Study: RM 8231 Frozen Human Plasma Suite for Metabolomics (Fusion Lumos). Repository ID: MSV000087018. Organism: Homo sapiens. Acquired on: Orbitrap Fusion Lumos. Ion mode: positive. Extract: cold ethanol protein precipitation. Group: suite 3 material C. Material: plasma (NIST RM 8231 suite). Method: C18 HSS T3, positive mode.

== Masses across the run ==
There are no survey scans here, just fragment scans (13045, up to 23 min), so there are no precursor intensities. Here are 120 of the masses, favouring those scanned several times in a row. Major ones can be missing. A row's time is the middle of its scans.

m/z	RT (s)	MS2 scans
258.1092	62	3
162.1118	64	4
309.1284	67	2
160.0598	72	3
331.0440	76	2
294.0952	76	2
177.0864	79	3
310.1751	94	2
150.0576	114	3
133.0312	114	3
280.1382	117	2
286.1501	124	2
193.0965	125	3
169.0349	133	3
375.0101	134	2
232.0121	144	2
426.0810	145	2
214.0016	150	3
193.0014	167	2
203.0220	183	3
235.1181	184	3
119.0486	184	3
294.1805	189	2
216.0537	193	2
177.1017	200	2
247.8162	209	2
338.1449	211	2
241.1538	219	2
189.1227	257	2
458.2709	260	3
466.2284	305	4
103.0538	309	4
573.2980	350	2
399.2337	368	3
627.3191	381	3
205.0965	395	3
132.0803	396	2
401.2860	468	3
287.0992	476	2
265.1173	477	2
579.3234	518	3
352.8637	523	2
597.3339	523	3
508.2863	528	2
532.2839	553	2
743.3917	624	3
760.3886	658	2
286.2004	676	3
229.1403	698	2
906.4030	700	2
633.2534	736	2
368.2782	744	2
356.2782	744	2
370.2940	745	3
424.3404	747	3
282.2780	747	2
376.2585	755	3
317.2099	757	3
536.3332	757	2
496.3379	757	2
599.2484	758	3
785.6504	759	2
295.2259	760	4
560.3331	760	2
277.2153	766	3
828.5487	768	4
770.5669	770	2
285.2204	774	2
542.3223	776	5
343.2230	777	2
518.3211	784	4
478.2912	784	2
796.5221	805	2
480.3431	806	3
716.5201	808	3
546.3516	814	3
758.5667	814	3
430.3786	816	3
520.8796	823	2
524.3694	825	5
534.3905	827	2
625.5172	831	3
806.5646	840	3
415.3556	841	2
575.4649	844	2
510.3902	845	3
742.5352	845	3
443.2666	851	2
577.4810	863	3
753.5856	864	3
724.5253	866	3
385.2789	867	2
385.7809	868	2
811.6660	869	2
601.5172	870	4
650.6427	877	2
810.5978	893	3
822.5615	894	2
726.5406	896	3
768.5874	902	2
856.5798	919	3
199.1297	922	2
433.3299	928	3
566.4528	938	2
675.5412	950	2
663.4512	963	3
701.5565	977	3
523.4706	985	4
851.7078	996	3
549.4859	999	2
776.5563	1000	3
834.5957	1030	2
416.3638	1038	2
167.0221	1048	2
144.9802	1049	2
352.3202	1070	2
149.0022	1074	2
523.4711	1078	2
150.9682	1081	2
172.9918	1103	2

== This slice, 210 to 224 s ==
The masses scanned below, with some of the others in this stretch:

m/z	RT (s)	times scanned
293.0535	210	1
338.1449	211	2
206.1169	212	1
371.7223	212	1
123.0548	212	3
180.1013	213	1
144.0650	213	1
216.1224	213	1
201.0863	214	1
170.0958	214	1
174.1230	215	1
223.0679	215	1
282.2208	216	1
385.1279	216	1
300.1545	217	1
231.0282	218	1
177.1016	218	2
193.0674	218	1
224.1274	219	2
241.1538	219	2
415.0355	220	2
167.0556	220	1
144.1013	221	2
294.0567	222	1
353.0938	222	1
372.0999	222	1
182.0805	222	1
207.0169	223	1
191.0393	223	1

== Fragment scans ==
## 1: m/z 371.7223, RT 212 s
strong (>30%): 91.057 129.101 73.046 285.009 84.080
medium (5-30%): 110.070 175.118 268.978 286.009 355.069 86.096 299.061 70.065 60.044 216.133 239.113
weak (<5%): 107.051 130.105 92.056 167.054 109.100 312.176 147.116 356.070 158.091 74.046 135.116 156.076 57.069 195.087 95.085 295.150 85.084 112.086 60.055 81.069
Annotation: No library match. No formula scored well. Low-mass fragments fit 129.101 C6H13N2O+, 110.070 C5H8N3+, 86.096 C5H12N+, 84.080 C5H10N+, 70.065 C4H8N+, 60.044 C2H6NO+. Often a marker: 110.070 (histidine immonium), 84.080 (lysine or pipecolate immonium); isomers are possible.

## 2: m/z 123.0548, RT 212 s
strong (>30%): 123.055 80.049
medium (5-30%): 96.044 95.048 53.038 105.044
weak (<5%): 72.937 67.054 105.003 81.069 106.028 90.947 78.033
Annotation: Tentative: Nicotinamide (C6H6N2O, [M+H]+), NC(=O)c1cccnc1, or a close isomer. Could also be Isonicotinamide (NC(=O)c1ccncc1). Compound class: Pyridines and derivatives.
Peaks:
53.038 C4H5+ (loss of C2H2N2O)
78.033 C5H4N+ (loss of CH3NO)
80.049 C5H6N+ (loss of HNCO)
96.044 C5H6NO+ (loss of HCN)
105.044 C6H5N2+ (loss of H2O)
106.028 C6H4NO+ (loss of NH3)
123.055 C6H7N2O+ (precursor)

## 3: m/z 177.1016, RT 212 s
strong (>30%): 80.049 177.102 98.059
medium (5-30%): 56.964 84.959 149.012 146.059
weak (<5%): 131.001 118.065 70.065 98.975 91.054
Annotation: Formula C10H12N2O, ion [M+H]+. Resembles cotinine (CN1C(=O)CCC1c1cccnc1) but not peak for peak; possibly an isomer.
Peaks:
70.065 C4H8N+
80.049 C5H6N+ (loss of C5H7NO)
98.059 C5H8NO+ (loss of C5H5N)
118.065 C8H8N+ (loss of C2H5NO)
146.059 C9H8NO+ (loss of CH5N)
177.102 C10H13N2O+ (precursor)

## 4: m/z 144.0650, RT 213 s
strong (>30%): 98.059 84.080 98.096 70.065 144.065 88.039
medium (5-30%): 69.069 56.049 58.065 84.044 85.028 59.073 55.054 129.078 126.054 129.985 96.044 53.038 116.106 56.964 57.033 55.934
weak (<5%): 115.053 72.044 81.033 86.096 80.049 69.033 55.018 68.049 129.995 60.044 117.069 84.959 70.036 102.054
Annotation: Composition C6H10NO3+; not identified further. Estimated probability 0.95.
Peaks:
53.038 C4H5+ (loss of C2H5NO3)
55.018 C3H3O+ (loss of C3H7NO2)
55.054 C4H7+ (loss of C2H3NO3)
56.049 C3H6N+ (loss of C3H4O3)
57.033 C3H5O+ (loss of C3H5NO2)
58.065 C3H8N+ (loss of C3H2O3)
68.049 C4H6N+ (loss of C2H4O3)
69.033 C4H5O+ (loss of C2H5NO2)
69.069 C5H9+ (loss of CHNO3)
70.065 C4H8N+ (loss of C2H2O3)
72.044 C3H6NO+ (loss of C3H4O2)
80.049 C5H6N+ (loss of CH2O2 + H2O)
81.033 C5H5O+ (loss of CH5NO2)
84.044 C4H6NO+ (loss of C2H4O2)
85.028 C4H5O2+ (loss of C2H5NO)
88.039 C3H6NO2+ (loss of C3H4O)
96.044 C5H6NO+ (loss of CH4O2)
98.059 C5H8NO+ (loss of CH2O2)
126.054 C6H8NO2+ (loss of H2O)
144.065 C6H10NO3+ (precursor)

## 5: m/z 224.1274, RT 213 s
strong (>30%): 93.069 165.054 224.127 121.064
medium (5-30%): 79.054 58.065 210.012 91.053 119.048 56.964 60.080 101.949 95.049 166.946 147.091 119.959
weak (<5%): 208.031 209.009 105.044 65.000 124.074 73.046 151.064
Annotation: Composition C12H18NO3+; not identified further. Estimated probability 1.00.
Ranked candidates for C12H18NO3 [M]+:
tyrosine betaine, C[N+](C)(C)C(Cc1ccc(O)cc1)C(=O)O (0.10)
C[N+](C)(C)CC(OC(=O)O)c1ccccc1 (in silico) (0.05)
other (0.85)
Peaks:
58.065 C3H8N+
60.080 C3H10N+
79.054 C6H7+
91.053 C7H7+
93.069 C7H9+
95.049 C6H7O+
119.048 C8H7O+
121.064 C8H9O+
124.074 C7H10NO+
165.054 C9H9O3+ (loss of C3H9N)
224.127 C12H18NO3+ (precursor)

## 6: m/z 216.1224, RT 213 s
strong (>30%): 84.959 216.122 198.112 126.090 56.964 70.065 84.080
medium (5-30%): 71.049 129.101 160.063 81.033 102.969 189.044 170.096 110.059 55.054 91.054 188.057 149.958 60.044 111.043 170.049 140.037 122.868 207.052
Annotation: Composition C10H18NO4+; not identified further. This scan alone may not settle the call. Estimated probability 0.98.
Peaks:
55.054 C4H7+
60.044 C2H6NO+
70.065 C4H8N+
71.049 C4H7O+
81.033 C5H5O+
84.080 C5H10N+
91.054 C7H7+
110.059 C6H8NO+
111.043 C6H7O2+
126.090 C7H12NO+ (loss of C3H6O3)
198.112 C10H16NO3+ (loss of H2O)
216.122 C10H18NO4+ (precursor)

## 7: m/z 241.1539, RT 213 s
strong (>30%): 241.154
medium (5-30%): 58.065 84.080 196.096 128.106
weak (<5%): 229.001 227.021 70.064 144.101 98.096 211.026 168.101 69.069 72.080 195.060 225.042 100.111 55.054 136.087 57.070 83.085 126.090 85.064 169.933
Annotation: Composition C12H21N2O3+; not identified further. Estimated probability 1.00. Likely class: Carboxylic acids and derivatives.
Peaks:
58.065 C3H8N+
69.069 C5H9+
70.064 C4H8N+
84.080 C5H10N+
98.096 C6H12N+
128.106 C7H14NO+
144.101 C7H14NO2+ (loss of C5H7NO)
168.101 C9H14NO2+ (loss of C3H7NO)
196.096 C10H14NO3+ (loss of C2H7N)
241.154 C12H21N2O3+ (precursor)

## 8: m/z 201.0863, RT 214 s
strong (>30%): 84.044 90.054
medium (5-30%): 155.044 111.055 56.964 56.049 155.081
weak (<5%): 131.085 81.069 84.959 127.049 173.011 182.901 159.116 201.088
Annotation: Composition C8H13N2O4+; not identified further. Estimated probability 1.00. Likely class: Carboxylic acids and derivatives.
Ranked candidates:
r-glutamyl alanine, CC(NC(=O)C(N)CCC(=O)O)C(=O)O as [M+H-H2O]+ (0.24)
2-[[(2S)-5-oxopyrrolidine-2-carbonyl]amino]propanoic acid, CC(NC(=O)C1CCC(=O)N1)C(=O)O as [M+H]+ (0.03)
other (0.73)
Peaks:
56.049 C3H6N+
84.044 C4H6NO+
90.054 C3H8NO2+
111.055 C5H7N2O+ (loss of C3H6O3)
155.044 C6H7N2O3+ (loss of C2H6O)
155.081 C7H11N2O2+ (loss of CH2O2)
201.088 C8H13N2O4+ (precursor)

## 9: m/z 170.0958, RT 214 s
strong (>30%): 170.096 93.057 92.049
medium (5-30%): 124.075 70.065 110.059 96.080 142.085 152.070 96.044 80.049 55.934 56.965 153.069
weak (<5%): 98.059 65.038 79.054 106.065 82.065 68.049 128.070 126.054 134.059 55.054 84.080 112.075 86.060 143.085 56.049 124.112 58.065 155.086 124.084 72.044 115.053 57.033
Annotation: Composition C12H12N+; not identified further. Estimated probability 1.00. Likely class: Benzene and substituted derivatives.
Peaks:
55.054 C4H7+
65.038 C5H5+
68.049 C4H6N+
70.065 C4H8N+
79.054 C6H7+ (loss of C6H5N)
80.049 C5H6N+ (loss of C7H6)
82.065 C5H8N+ (loss of C7H4)
92.049 C6H6N+ (loss of C6H6)
93.057 C6H7N+•
106.065 C7H8N+ (loss of C5H4)
153.069 C12H9+ (loss of NH3)
170.096 C12H12N+ (precursor)

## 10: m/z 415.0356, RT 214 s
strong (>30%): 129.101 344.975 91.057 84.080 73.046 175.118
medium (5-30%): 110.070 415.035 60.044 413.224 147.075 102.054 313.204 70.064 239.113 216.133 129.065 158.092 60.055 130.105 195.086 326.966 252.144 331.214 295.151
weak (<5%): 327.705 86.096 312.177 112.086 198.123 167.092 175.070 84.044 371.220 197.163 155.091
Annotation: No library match. No formula scored well. Low-mass fragments fit 158.092 C6H12N3O2+, 147.075 C5H11N2O3+, 129.101 C6H13N2O+, 129.065 C5H9N2O2+, 110.070 C5H8N3+, 102.054 C4H8NO2+, 84.080 C5H10N+, 70.064 C4H8N+, 60.044 C2H6NO+. Often a marker: 110.070 (histidine immonium), 84.080 (lysine or pipecolate immonium); isomers are possible.

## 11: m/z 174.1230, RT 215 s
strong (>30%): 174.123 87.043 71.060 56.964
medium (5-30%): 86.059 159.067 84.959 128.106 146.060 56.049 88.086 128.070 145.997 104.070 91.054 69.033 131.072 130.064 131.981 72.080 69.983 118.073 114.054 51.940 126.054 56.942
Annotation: C7H16N3O2+; most likely C7H15N3O2 as [M+H]+. No structure assigned. Estimated probability 0.94. Likely class: Carboxylic acids and derivatives.
Ranked candidates for C7H15N3O2 [M+H]+:
CN=C(NC)NCCCC(=O)O (in silico) (0.21)
other (0.79)
Peaks:
56.049 C3H6N+
69.033 C4H5O+
71.060 C3H7N2+
72.080 C4H10N+
86.059 C4H8NO+ (loss of C3H8N2O)
87.043 C4H7O2+ (loss of C3H9N3)
88.086 C3H10N3+ (loss of C4H6O2)
104.070 C4H10NO2+ (loss of C3H6N2)
114.054 C5H8NO2+ (loss of C2H8N2)
128.070 C6H10NO2+ (loss of CH6N2)
174.123 C7H16N3O2+ (precursor)

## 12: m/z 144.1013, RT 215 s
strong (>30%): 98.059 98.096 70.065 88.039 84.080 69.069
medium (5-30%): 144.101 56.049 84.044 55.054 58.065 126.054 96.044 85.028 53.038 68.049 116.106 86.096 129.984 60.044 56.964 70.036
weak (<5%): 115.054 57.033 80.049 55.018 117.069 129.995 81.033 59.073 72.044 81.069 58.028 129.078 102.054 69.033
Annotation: Composition C7H14NO2+; not identified further. Estimated probability 0.99.
Peaks:
53.038 C4H5+ (loss of C3H9NO2)
55.018 C3H3O+ (loss of C4H11NO)
55.054 C4H7+ (loss of C3H7NO2)
56.049 C3H6N+ (loss of C4H8O2)
57.033 C3H5O+ (loss of C4H9NO)
58.065 C3H8N+ (loss of C4H6O2)
60.044 C2H6NO+ (loss of C5H8O)
68.049 C4H6N+ (loss of C3H8O2)
69.069 C5H9+ (loss of C2H5NO2)
70.065 C4H8N+ (loss of C3H6O2)
80.049 C5H6N+
84.044 C4H6NO+ (loss of C3H8O)
84.080 C5H10N+ (loss of C2H4O2)
85.028 C4H5O2+ (loss of C3H9N)
86.096 C5H12N+ (loss of C2H2O2)
88.039 C3H6NO2+ (loss of C4H8)
96.044 C5H6NO+
98.059 C5H8NO+ (loss of C2H6O)
98.096 C6H12N+ (loss of CH2O2)
116.106 C6H14NO+ (loss of CO)
144.101 C7H14NO2+ (precursor)

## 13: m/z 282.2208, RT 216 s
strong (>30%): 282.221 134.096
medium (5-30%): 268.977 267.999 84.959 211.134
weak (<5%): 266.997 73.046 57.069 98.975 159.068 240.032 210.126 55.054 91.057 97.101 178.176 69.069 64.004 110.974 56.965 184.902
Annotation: Composition C20H28N+; not identified further. Estimated probability 0.98.
Ranked candidates for C20H27N [M+H]+:
N-phenyl-4-(2,4,4-trimethylpentan-2-yl)aniline, CC(C)(C)CC(C)(C)c1ccc(Nc2ccccc2)cc1 (0.14)
DBDPA, CC(C)(C)c1ccc(Nc2ccc(C(C)(C)C)cc2)cc1 (0.04)
other (0.82)
Peaks:
55.054 C4H7+
57.069 C4H9+
69.069 C5H9+
97.101 C7H13+
134.096 C9H12N+
210.126 C15H16N+ (loss of C5H12)
211.134 C15H17N+•
282.221 C20H28N+ (precursor)

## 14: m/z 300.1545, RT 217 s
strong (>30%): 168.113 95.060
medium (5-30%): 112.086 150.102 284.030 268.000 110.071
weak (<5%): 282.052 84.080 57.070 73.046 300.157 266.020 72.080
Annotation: C13H22N3O5+; most likely C13H21N3O5 as [M+H]+. No structure assigned. Estimated probability 0.90.
Ranked candidates for C13H21N3O5 [M+H]+:
CCC(=O)NCCc1cn(C2OC(CO)C(O)C2O)cn1 (0.35)
other (0.65)
Peaks:
95.060 C5H7N2+
110.071 C5H8N3+
112.086 C5H10N3+
150.102 C8H12N3+
168.113 C8H14N3O+

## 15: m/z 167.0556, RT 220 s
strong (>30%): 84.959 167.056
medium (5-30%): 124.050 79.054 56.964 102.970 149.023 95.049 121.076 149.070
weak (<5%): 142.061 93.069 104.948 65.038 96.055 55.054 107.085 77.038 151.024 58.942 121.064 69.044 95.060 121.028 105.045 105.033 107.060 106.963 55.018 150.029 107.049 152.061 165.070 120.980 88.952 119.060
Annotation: Ion formula probably C6H7N4O2+. The call may need more than this one scan. Much of the strong signal is not assigned to this ion.

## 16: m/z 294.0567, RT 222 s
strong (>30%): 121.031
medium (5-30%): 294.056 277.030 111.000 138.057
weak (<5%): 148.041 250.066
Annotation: Ion formula probably C9H16N3O4S2+. Estimated probability 0.84.
Peaks:
111.000 C4H3N2S+
121.031 C4H9O2S+
138.057 C4H12NO2S+
277.030 C9H13N2O4S2+ (loss of NH3)
294.056 C9H16N3O4S2+ (precursor)

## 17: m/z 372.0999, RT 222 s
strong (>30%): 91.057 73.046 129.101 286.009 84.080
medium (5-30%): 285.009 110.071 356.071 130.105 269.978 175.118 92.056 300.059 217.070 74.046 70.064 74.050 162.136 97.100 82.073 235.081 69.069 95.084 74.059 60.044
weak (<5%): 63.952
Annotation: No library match. No formula scored well. Low-mass fragments fit 129.101 C6H13N2O+, 110.071 C5H8N3+, 97.100 C7H13+, 95.084 C7H11+, 84.080 C5H10N+, 74.059 C3H8NO+, 70.064 C4H8N+, 69.069 C5H9+, 60.044 C2H6NO+. Often a marker: 110.071 (histidine immonium), 84.080 (lysine or pipecolate immonium); isomers are possible.

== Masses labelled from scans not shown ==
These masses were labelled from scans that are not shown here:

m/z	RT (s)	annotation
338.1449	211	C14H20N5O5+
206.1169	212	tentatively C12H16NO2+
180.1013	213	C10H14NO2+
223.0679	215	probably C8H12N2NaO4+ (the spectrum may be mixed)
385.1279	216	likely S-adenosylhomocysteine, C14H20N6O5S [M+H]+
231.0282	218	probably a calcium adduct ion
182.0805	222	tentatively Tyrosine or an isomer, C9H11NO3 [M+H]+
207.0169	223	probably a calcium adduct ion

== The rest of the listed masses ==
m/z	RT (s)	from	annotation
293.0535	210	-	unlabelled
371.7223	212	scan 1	unlabelled
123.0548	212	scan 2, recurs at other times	tentatively Nicotinamide or an isomer, C6H6N2O [M+H]+ (perhaps background, or a peak's tail)
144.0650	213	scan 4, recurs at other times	C6H10NO3+ (perhaps background, or a peak's tail)
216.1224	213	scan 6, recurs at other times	probably C10H18NO4+ (perhaps background, or a peak's tail)
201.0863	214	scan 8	C8H13N2O4+
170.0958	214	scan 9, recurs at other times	C12H12N+ (perhaps background, or a peak's tail)
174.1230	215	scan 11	probably C7H15N3O2 [M+H]+
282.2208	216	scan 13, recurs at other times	C20H28N+ (perhaps background, or a peak's tail)
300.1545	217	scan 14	probably C13H21N3O5 [M+H]+
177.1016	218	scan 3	tentatively cotinine or an isomer, C10H12N2O [M+H]+
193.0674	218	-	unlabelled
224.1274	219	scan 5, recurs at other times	C12H18NO3+ (perhaps background, or a peak's tail)
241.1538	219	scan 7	C12H21N2O3+
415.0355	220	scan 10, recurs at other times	unlabelled (perhaps background, or a peak's tail)
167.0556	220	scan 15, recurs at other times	tentatively C6H7N4O2+ (the spectrum may be mixed) (perhaps background, or a peak's tail)
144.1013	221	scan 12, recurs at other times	C7H14NO2+ (perhaps background, or a peak's tail)
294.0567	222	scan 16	tentatively C9H16N3O4S2+
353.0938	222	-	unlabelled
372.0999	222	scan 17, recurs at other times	unlabelled (perhaps background, or a peak's tail)
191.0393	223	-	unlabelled